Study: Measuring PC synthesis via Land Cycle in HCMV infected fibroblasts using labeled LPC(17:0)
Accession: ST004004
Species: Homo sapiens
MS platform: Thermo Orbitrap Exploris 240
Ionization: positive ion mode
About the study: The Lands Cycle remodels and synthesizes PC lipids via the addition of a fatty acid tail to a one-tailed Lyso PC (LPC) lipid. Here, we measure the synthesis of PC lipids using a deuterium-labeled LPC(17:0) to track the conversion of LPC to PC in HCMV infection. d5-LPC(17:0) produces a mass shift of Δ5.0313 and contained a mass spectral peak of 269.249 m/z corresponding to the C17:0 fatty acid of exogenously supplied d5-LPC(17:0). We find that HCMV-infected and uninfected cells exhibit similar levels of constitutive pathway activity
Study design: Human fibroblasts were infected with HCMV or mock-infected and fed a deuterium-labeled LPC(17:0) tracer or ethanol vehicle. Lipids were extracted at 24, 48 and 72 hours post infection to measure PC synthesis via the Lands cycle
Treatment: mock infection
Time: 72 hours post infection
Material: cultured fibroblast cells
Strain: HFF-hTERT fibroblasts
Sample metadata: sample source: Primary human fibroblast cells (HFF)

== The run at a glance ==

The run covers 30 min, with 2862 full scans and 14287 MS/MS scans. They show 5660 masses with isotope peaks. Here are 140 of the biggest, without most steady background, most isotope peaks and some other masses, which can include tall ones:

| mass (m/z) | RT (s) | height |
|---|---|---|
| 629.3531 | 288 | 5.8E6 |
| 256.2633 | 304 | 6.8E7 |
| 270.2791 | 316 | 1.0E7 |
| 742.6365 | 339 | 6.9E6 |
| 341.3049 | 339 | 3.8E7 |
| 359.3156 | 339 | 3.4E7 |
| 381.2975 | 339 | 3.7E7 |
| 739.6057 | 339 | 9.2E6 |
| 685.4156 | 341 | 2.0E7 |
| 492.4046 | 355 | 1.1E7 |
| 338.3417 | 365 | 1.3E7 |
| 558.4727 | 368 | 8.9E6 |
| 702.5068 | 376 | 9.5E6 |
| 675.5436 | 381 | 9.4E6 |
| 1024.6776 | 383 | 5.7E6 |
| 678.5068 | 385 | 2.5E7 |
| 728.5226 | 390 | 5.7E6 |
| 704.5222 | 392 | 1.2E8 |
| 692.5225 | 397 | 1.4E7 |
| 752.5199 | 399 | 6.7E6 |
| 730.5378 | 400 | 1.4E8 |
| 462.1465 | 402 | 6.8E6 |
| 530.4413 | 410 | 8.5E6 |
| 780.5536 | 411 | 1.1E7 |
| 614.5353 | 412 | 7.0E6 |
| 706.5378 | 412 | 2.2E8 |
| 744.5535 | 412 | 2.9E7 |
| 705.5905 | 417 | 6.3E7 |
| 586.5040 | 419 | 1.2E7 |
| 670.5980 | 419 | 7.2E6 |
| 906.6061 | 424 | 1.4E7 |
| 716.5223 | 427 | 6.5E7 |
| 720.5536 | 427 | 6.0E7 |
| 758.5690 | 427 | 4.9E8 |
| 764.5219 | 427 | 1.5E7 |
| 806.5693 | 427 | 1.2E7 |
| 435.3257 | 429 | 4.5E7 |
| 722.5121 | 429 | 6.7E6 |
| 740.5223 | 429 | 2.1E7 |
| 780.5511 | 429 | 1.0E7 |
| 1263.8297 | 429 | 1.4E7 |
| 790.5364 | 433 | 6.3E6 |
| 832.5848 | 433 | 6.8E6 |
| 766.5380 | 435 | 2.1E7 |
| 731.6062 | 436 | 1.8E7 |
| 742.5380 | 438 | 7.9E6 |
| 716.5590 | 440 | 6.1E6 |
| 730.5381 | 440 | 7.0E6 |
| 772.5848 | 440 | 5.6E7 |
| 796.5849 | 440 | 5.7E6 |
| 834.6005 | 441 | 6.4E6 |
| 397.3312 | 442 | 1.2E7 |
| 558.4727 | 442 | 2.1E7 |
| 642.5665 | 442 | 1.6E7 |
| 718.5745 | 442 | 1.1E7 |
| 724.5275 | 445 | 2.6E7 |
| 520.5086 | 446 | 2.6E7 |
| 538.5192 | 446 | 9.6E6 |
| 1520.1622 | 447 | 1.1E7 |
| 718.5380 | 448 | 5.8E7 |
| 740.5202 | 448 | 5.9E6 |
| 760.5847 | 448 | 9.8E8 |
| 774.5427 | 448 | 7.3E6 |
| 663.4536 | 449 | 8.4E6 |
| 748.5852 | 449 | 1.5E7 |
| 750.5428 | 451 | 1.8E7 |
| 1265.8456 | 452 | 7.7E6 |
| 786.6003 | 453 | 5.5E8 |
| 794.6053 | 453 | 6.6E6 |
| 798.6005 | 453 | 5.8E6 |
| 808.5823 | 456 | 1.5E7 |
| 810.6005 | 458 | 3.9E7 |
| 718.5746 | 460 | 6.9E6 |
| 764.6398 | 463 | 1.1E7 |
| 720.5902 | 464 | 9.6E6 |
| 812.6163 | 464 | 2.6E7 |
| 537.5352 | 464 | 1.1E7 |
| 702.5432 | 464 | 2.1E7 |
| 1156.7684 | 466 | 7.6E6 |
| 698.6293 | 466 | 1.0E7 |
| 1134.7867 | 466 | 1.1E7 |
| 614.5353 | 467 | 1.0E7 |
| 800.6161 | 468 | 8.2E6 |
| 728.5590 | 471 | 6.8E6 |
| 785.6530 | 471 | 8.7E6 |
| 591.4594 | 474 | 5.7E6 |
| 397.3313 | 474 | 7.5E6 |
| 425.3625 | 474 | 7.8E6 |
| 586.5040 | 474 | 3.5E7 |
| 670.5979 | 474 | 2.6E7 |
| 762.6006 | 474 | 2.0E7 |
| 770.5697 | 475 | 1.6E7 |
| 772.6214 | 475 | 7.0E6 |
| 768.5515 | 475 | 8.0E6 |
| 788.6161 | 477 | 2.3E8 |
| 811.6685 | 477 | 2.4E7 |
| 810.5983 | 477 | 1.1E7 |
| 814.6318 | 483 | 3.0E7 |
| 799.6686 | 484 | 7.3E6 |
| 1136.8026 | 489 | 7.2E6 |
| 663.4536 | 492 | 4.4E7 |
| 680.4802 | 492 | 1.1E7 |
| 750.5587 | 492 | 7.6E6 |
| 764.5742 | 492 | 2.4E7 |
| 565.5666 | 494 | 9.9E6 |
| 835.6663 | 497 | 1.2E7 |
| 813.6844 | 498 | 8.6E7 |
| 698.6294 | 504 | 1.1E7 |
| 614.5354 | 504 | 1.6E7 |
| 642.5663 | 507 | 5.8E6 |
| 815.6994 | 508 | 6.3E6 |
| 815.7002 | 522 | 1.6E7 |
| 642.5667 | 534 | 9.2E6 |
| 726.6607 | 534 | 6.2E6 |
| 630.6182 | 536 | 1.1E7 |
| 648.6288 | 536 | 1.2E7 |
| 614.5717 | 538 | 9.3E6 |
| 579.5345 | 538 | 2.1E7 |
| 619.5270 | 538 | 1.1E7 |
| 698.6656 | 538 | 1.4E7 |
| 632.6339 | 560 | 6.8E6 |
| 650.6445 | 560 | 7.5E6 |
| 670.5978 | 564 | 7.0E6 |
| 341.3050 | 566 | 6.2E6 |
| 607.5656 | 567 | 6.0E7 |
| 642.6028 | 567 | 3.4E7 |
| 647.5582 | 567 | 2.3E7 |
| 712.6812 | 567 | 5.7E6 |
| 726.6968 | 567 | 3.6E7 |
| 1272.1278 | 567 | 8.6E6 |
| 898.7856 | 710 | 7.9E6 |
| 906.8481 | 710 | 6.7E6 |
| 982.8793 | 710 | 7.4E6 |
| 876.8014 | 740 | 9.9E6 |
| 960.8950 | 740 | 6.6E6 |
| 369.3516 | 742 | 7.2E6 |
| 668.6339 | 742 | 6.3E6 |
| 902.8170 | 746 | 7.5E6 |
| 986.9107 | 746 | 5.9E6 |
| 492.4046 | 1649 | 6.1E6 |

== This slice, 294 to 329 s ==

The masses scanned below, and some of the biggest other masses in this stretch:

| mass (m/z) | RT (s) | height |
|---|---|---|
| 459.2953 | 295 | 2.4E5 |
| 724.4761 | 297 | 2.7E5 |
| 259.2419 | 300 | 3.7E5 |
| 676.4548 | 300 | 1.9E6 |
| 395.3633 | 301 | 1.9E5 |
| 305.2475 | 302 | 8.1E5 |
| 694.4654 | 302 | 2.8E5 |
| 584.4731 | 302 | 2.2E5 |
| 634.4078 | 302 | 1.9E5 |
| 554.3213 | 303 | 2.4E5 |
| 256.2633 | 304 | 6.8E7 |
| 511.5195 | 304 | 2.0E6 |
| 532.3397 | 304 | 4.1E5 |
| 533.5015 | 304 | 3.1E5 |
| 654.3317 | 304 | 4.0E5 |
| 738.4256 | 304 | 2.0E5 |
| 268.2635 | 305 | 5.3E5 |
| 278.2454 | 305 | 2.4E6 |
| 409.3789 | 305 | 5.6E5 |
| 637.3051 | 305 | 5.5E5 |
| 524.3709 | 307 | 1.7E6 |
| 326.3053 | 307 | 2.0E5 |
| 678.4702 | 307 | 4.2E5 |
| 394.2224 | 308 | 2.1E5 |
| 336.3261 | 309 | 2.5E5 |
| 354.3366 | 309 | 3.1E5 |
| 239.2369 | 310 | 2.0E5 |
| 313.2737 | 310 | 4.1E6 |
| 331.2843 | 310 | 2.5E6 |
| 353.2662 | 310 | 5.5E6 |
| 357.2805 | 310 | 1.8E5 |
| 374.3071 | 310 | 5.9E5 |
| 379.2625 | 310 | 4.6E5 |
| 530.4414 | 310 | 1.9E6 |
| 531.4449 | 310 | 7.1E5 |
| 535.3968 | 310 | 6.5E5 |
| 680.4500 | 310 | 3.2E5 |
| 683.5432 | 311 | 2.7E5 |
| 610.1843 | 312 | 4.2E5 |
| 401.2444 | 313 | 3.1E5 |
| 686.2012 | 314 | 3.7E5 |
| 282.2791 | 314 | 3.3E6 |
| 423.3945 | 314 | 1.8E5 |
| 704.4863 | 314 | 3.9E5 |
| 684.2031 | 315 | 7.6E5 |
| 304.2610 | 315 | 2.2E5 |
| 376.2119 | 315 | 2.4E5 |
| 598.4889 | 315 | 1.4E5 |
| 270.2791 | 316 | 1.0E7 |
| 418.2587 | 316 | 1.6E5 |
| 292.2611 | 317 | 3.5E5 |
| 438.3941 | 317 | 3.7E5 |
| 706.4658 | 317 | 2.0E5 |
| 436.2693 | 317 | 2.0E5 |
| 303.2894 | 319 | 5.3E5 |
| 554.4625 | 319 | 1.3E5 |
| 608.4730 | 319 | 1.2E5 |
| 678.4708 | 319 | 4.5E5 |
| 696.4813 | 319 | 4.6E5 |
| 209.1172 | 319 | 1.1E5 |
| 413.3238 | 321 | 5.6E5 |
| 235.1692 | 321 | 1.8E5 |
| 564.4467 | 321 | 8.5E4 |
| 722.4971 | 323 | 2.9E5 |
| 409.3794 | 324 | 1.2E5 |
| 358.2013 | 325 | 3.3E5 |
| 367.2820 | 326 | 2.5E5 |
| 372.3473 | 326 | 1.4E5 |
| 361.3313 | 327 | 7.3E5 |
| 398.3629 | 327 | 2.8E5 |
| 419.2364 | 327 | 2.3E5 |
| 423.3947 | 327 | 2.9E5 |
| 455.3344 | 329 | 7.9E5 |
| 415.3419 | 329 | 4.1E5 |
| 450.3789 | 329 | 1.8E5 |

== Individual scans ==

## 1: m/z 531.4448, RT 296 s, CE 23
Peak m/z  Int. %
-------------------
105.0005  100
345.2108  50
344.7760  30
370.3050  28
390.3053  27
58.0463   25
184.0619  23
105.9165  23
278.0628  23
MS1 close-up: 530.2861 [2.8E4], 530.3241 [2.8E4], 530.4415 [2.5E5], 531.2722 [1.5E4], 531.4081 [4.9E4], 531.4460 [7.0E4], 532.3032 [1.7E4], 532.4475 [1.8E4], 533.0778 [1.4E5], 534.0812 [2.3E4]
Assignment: The ion is C30H60NO6+. The selected precursor is its M+1 isotope peak.

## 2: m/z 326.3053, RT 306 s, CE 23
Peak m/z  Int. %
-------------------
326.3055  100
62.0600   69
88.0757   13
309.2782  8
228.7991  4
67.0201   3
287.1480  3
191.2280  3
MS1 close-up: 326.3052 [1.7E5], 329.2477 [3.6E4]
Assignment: [M+H]+ of NAE 18:1, C20H39NO2 (rule-based lipid annotation). The chain is known only by its carbons and double bonds.
Assigned peaks:
- 62.0600 = C2H8NO+
- 88.0757 = C4H10NO+
- 309.2782 = C20H37O2+
- 326.3055 = precursor

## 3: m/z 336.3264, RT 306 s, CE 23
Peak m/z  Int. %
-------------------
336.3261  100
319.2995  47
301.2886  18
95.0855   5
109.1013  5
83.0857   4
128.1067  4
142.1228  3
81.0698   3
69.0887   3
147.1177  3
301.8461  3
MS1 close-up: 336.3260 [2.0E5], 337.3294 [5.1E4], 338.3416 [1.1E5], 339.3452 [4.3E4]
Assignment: The ion is C22H42NO+. (p = 0.99).
Assigned peaks:
- 81.0698 = C6H9+
- 83.0857 = C6H11+
- 95.0855 = C7H11+
- 109.1013 = C8H13+
- 128.1067 = C7H14NO+
- 142.1228 = C8H16NO+
- 147.1177 = C11H15+
- 301.2886 = C22H37+
- 319.2995 = C22H39O+
- 336.3261 = precursor

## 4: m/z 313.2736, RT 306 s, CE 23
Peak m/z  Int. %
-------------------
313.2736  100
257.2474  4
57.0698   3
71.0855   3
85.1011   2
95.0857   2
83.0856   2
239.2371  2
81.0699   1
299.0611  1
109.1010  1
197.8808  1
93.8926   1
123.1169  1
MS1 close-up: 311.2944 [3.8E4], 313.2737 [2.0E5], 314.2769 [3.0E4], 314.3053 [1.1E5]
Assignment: The ion is C19H37O3+. (p = 0.98).
Assigned peaks:
- 57.0698 = C4H9+
- 71.0855 = C5H11+
- 81.0699 = C6H9+
- 83.0856 = C6H11+
- 85.1011 = C6H13+
- 95.0857 = C7H11+
- 109.1010 = C8H13+
- 123.1169 = C9H15+
- 239.2371 = C16H31O+
- 257.2474 = C16H33O2+
- 313.2736 = precursor

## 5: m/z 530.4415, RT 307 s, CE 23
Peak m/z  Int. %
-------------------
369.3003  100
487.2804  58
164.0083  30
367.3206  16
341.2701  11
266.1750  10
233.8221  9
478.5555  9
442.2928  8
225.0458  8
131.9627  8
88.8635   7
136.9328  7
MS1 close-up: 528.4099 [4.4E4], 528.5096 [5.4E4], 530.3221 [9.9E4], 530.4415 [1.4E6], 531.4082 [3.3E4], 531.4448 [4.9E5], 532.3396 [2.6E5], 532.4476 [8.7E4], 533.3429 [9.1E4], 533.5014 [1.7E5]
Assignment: Likely formula C30H56O6 ([M+NH4]+, ion C30H60NO6+). (p = 0.95).
Assigned peaks:
- 266.1750 = C15H24NO3+
- 367.3206 = C23H43O3+
- 369.3003 = C22H41O4+

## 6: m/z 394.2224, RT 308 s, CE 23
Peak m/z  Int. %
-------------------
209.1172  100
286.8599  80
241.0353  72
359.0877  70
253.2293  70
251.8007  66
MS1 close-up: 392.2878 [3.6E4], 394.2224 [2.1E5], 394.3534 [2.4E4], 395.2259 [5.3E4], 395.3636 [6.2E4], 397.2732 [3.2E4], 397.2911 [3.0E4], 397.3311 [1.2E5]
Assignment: Best ion formula, uncertain: C21H32NO6+. Another ion of the same compound would help confirm this.

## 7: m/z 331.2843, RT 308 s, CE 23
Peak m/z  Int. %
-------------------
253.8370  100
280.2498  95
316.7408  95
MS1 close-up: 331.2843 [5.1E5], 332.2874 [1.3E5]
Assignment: The ion is C19H39O4+. Another ion of the same compound would help confirm this. Much of the strong signal is not assigned to this ion.

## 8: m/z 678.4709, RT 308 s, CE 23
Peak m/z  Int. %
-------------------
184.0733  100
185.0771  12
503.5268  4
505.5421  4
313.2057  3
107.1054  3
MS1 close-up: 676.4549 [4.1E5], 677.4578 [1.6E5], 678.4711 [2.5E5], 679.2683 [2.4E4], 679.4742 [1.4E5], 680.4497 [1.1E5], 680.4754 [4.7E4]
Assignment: Best ion formula, uncertain: C35H69NO9P+. (p = 0.51).
Assigned peaks:
- 184.0733 = C5H15NO4P+

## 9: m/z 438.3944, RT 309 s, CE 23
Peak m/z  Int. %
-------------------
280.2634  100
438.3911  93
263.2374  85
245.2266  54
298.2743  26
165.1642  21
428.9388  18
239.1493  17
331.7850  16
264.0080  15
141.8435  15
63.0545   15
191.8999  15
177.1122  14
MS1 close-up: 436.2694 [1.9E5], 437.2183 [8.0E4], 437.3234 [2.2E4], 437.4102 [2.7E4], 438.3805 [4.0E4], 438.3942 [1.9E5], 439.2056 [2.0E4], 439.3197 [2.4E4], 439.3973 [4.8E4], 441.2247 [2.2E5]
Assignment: Tentative formulas, best first: C27H52NO3+ 0.78. The first would be C27H51NO3 as [M+H]+. Under C27H52NO3+: assigned product ions: 298.2743 C18H36NO2+, 280.2634 C18H34NO+, 263.2374 C18H31O+, 165.1642 C12H21+.

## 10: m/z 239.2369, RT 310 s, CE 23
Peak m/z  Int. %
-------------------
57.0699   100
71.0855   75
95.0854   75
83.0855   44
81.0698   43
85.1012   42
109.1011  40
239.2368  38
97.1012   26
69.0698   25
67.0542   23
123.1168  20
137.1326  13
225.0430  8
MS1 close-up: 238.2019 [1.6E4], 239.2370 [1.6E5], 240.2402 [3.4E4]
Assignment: Comes out with scan 4, which has this ion among its fragments, so it may be a piece broken off in the ion source. Going by this scan only: The ion is C16H31O+. (p = 1.00).
Assigned peaks:
- 57.0699 = C4H9+
- 67.0542 = C5H7+
- 69.0698 = C5H9+
- 71.0855 = C5H11+
- 81.0698 = C6H9+
- 83.0855 = C6H11+
- 85.1012 = C6H13+
- 95.0854 = C7H11+
- 97.1012 = C7H13+
- 109.1011 = C8H13+
- 123.1168 = C9H15+
- 137.1326 = C10H17+
- 239.2368 = precursor

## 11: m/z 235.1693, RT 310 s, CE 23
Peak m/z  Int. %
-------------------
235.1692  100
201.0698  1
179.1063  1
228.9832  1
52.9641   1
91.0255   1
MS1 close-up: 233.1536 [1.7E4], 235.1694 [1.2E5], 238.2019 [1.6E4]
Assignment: The ion is C15H23O2+. This scan alone may not settle the call.

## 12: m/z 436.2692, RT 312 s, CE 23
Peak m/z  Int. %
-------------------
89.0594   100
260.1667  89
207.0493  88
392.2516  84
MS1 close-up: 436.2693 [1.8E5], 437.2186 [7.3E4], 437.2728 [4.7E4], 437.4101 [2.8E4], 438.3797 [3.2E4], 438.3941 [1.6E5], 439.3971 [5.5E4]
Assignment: Best ion formula, uncertain: C24H38NO6+.

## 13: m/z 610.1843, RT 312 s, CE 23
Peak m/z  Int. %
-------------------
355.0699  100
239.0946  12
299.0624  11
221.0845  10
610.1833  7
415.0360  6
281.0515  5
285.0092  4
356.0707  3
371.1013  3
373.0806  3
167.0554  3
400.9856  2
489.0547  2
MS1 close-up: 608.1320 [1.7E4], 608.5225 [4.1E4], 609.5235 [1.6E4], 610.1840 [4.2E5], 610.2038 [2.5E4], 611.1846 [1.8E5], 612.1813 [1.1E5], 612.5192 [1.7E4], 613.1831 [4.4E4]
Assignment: Likely siloxane background ion. (p = 0.95)

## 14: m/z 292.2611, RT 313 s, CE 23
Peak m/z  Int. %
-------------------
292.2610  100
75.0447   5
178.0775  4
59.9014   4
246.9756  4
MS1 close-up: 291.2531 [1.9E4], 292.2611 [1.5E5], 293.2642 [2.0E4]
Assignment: Best ion formula, uncertain: C17H35NNaO+. Another ion of the same compound would help confirm this.

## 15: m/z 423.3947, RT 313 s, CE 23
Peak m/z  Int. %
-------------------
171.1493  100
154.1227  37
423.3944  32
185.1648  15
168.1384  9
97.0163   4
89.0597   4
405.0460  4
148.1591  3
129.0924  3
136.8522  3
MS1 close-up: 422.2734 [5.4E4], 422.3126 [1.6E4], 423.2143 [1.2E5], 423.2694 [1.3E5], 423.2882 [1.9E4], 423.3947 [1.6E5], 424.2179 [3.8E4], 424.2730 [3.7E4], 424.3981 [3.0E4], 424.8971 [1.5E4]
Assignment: The ion is C26H51N2O2+. (p = 0.95).
Assigned peaks:
- 154.1227 = C9H16NO+
- 168.1384 = C10H18NO+
- 171.1493 = C9H19N2O+
- 185.1648 = C10H21N2O+
- 423.3944 = precursor

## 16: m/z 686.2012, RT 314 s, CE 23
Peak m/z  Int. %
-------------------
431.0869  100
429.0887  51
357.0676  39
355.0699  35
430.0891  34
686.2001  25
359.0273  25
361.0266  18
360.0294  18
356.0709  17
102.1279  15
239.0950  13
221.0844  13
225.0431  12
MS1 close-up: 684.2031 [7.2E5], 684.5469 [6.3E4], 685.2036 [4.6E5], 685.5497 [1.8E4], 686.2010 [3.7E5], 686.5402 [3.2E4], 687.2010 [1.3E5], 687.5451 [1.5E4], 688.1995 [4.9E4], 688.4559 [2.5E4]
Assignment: No annotation.

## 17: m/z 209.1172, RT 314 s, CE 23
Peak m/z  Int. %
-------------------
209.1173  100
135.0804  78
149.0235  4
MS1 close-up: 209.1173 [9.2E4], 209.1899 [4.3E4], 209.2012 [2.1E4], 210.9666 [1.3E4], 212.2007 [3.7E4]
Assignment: Likely formula C12H16O3 ([M+H]+, ion C12H17O3+). (p = 0.71).
Assigned peaks:
- 135.0804 = C9H11O+
- 209.1173 = precursor

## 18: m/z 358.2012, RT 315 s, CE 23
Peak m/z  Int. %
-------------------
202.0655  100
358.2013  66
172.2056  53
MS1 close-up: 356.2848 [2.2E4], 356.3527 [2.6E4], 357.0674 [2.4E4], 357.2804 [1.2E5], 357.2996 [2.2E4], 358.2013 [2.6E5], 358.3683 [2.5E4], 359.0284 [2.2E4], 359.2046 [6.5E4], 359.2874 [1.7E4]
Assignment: The ion is C21H28NO4+. This scan alone may not settle the call.

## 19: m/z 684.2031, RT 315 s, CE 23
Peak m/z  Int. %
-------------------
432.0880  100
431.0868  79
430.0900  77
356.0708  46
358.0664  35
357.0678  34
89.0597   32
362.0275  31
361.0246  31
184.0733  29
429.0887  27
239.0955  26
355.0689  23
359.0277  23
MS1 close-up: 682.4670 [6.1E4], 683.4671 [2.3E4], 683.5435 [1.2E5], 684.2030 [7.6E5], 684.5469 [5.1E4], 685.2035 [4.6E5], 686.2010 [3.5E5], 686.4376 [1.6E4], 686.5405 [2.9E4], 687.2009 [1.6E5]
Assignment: Likely siloxane background ion. This scan alone may not settle the call. (p = 0.93)

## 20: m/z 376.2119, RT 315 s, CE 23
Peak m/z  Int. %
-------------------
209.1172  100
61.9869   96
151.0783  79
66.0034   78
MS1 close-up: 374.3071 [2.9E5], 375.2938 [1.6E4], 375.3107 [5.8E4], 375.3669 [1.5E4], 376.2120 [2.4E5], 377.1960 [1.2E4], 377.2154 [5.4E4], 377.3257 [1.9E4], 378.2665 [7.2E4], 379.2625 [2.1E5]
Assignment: Likely Bisphenol A (2,3-dihydroxypropyl) glycidyl ether, CC(C)(c1ccc(OCC(O)CO)cc1)c1ccc(OCC2CO2)cc1 (C21H26O5, [M+NH4]+). This scan alone may not settle the call. (p = 0.71).
Chance of each structure for C21H26O5 [M+NH4]+:
- 71% Bisphenol A (2,3-dihydroxypropyl) glycidyl ether, CC(C)(c1ccc(OCC(O)CO)cc1)c1ccc(OCC2CO2)cc1
- 29% something else
Assigned peaks:
- 209.1172 = C12H17O3+ (*C(C)(C)c1ccc(OCC(O)CO)cc1)

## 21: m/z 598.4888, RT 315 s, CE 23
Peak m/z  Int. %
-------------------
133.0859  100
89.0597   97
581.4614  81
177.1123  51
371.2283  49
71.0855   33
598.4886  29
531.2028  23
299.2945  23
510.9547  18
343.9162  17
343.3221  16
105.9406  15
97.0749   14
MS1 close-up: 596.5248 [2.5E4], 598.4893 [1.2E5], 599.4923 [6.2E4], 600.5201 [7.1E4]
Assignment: [M+NH4]+ of C31H64O9; a weak lead is CCCCCCCCCCCCCCCOCCOCCOCCOCCOCCOCCOCCOCCO or something close to it. (p = 0.50).
Chance of each structure for C31H64O9 [M+NH4]+:
- 37% CCCCCCCCCCCCCCCOCCOCCOCCOCCOCCOCCOCCOCCO
- 3% CC(C)CCCC(C)CCCC(C)CCOCCOCCOCCOCCOCCOCCOCCOCCO
- 60% something else
Assigned peaks:
- 71.0855 = C5H11+
- 299.2945 = C19H39O2+
- 371.2283 = C16H35O9+
- 581.4614 = C31H65O9+
- 598.4886 = precursor

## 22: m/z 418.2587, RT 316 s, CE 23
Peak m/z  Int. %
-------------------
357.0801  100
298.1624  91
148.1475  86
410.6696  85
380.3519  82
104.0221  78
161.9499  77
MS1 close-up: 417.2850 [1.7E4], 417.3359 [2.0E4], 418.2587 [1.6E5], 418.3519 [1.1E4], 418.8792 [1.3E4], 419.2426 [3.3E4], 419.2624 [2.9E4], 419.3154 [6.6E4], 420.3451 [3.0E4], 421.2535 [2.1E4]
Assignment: Best ion formula, uncertain: C24H36NO5+. Another ion of the same compound would help confirm this. Much of the strong signal is not assigned to this ion.

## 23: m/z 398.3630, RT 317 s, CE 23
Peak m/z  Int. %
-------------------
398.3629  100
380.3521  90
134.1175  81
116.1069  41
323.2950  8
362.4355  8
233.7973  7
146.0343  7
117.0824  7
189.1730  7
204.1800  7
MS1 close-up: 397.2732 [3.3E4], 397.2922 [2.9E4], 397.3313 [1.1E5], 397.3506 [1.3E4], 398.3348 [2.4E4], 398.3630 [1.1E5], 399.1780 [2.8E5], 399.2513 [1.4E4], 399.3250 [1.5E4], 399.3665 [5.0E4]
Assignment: Tentatively the lipid FA 18:1 amide of diisopropanolamine (C24H47NO3, [M+H]+). (p = 0.61).
Assigned peaks:
- 116.1069 = C6H14NO+
- 134.1175 = C6H16NO2+
- 323.2950 = C21H39O2+
- 380.3521 = C24H46NO2+
- 398.3629 = precursor

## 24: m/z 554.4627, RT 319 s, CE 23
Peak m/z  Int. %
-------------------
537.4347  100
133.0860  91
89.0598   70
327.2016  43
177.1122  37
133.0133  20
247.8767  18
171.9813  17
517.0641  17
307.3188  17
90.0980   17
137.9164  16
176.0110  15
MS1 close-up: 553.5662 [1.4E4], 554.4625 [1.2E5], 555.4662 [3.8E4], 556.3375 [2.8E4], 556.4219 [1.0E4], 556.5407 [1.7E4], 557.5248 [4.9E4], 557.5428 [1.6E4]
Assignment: Likely formula C29H60O8 ([M+NH4]+, ion C29H64NO8+). (p = 0.95).
Chance of each structure for C29H60O8 [M+NH4]+:
- 51% CCCCCCCCCCCCCCCOCCOCCOCCOCCOCCOCCOCCO
- 5% CC(C)CCCC(C)CCCC(C)CCOCCOCCOCCOCCOCCOCCOCCO
- 44% something else
Assigned peaks:
- 133.0133 = C4H5O5+
- 327.2016 = C14H31O8+
- 537.4347 = C29H61O8+

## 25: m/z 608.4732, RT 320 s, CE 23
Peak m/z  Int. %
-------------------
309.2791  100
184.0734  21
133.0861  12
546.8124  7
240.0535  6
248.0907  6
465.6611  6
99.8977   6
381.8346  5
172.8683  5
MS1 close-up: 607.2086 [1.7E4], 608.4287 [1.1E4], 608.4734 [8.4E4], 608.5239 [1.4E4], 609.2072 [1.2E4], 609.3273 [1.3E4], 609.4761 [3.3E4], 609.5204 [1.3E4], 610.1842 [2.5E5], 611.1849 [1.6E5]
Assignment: Tentative formulas, best first: C32H66NO9+ 0.52. The first would be C32H62O9 as [M+NH4]+.

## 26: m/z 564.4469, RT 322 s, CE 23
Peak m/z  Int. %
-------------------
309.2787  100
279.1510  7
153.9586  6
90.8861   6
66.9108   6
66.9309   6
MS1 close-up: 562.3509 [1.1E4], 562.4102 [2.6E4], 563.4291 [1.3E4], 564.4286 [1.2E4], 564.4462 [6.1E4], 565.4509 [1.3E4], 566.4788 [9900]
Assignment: Best ion formula, uncertain: C30H62NO8+. (p = 0.51).
Assigned peaks:
- 309.2787 = C20H37O2+

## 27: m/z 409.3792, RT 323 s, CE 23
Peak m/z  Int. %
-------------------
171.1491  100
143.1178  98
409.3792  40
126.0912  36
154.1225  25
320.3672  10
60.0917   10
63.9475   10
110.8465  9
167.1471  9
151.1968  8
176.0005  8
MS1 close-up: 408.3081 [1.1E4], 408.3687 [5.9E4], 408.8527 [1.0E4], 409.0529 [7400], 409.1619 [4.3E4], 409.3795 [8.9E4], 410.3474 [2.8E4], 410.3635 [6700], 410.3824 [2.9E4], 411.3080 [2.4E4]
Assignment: Tentative formulas, best first: C25H49N2O2+ 0.70. Under C25H49N2O2+: assigned product ions: 171.1491 C9H19N2O+, 154.1225 C9H16NO+, 143.1178 C7H15N2O+, 126.0912 C7H12NO+.

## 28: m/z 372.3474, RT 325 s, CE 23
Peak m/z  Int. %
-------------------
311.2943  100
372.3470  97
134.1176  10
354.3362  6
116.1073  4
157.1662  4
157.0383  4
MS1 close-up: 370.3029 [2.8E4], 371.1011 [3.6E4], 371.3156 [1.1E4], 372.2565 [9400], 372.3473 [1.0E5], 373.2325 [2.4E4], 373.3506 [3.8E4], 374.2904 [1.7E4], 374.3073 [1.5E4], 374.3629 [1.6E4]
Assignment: The ion is C22H46NO3+. (p = 1.00).
Assigned peaks:
- 134.1176 = C6H16NO2+
- 311.2943 = C20H39O2+
- 354.3362 = C22H44NO2+
- 372.3470 = precursor

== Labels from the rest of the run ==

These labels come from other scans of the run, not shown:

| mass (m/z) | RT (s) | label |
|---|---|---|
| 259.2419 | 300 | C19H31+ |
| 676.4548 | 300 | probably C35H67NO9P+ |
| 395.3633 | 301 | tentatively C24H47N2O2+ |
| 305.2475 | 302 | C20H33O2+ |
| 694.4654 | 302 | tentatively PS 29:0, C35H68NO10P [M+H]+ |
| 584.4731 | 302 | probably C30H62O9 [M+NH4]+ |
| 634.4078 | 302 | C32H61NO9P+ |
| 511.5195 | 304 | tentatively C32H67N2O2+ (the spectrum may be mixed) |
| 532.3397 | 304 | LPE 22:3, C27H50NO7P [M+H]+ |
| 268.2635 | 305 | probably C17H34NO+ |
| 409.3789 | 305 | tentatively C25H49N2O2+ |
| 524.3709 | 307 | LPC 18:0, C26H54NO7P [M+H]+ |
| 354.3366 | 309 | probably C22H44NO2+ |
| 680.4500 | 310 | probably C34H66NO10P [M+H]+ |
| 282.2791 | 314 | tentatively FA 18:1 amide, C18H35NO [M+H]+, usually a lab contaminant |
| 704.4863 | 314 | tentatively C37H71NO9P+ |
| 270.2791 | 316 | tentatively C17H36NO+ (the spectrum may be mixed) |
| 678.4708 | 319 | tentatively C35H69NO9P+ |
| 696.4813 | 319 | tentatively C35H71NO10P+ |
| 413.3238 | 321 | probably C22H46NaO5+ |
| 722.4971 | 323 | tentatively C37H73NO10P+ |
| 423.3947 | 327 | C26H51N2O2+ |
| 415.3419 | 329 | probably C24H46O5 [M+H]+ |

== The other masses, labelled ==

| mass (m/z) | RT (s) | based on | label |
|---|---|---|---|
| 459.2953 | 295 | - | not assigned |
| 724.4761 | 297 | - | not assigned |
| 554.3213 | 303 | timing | probably [M+Na]+ of the molecule that gives 532.3397 (LPE 22:3) |
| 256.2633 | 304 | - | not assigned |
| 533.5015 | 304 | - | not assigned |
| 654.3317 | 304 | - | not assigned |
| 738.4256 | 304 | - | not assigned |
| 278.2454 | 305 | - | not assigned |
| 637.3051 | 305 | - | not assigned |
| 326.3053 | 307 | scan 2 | NAE 18:1, C20H39NO2 [M+H]+ |
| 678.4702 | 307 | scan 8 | tentatively C35H69NO9P+ |
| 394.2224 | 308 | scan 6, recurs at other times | tentatively C21H32NO6+ (perhaps background, or a peak's tail) |
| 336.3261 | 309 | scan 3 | C22H42NO+ |
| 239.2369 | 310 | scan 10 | C16H31O+ |
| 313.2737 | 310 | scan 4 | C19H37O3+ |
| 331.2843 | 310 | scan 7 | probably C19H39O4+ (the spectrum may be mixed) |
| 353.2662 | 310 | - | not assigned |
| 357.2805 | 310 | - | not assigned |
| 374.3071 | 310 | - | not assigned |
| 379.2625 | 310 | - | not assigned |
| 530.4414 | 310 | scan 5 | probably C30H56O6 [M+NH4]+ |
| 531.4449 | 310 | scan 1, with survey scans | probably an isotope peak of 530.4414 |
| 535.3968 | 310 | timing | probably [M+Na]+ of the molecule that gives 530.4414 (C30H56O6) |
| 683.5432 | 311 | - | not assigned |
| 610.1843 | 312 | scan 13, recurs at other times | probably a siloxane background ion (perhaps background, or a peak's tail) |
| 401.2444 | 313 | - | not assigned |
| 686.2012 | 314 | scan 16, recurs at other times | not assigned (perhaps background, or a peak's tail) |
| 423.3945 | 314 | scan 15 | C26H51N2O2+ |
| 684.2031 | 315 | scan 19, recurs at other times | probably a siloxane background ion (perhaps background, or a peak's tail) |
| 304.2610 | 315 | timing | probably [M+Na]+ of the molecule that gives 282.2791 (tentatively FA 18:1 amide), usually a lab contaminant |
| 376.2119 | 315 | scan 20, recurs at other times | likely Bisphenol A (2,3-dihydroxypropyl) glycidyl ether, C21H26O5 [M+NH4]+, usually a lab contaminant (perhaps background, or a peak's tail) |
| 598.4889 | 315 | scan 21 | tentatively CCCCCCCCCCCCCCCOCCOCCOCCOCCOCCOCCOCCOCCO or an isomer, C31H64O9 [M+NH4]+, usually a lab contaminant |
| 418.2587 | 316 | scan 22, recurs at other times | tentatively C24H36NO5+ (the spectrum may be mixed) (perhaps background, or a peak's tail) |
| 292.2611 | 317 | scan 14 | tentatively C17H35NNaO+ |
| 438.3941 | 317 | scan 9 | not assigned |
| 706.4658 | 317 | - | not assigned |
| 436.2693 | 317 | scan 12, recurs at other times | tentatively C24H38NO6+ (perhaps background, or a peak's tail) |
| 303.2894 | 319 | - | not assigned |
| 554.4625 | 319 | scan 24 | probably C29H60O8 [M+NH4]+ |
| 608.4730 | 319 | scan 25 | not assigned |
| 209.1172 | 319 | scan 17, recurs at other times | probably C12H16O3 [M+H]+ (perhaps background, or a peak's tail) |
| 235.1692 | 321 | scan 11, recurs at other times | probably C15H23O2+ (perhaps background, or a peak's tail) |
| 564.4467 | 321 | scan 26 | tentatively C30H62NO8+ |
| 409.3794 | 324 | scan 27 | not assigned |
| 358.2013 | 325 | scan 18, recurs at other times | probably C21H28NO4+ (perhaps background, or a peak's tail) |
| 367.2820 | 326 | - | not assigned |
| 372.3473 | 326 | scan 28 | C22H46NO3+ |
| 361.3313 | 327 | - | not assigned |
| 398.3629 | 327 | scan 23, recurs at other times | tentatively FA 18:1 amide of diisopropanolamine, C24H47NO3 [M+H]+, usually a lab contaminant (perhaps background, or a peak's tail) |
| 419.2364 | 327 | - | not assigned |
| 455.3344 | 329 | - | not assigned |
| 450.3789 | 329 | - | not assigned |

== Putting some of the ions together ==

- At 304 s, 2 masses probably come from one molecule, LPE 22:3 (C27H50NO7P): 532.3397 [M+H]+ and 554.3213 [M+Na]+.
- At 310 s, 2 masses probably come from one molecule, C30H56O6: 530.4414 [M+NH4]+ and 535.3968 [M+Na]+.
- At 314 s, 2 masses probably come from one molecule, tentatively FA 18:1 amide (C18H35NO), usually a lab contaminant: 282.2791 [M+H]+ and 304.2610 [M+Na]+.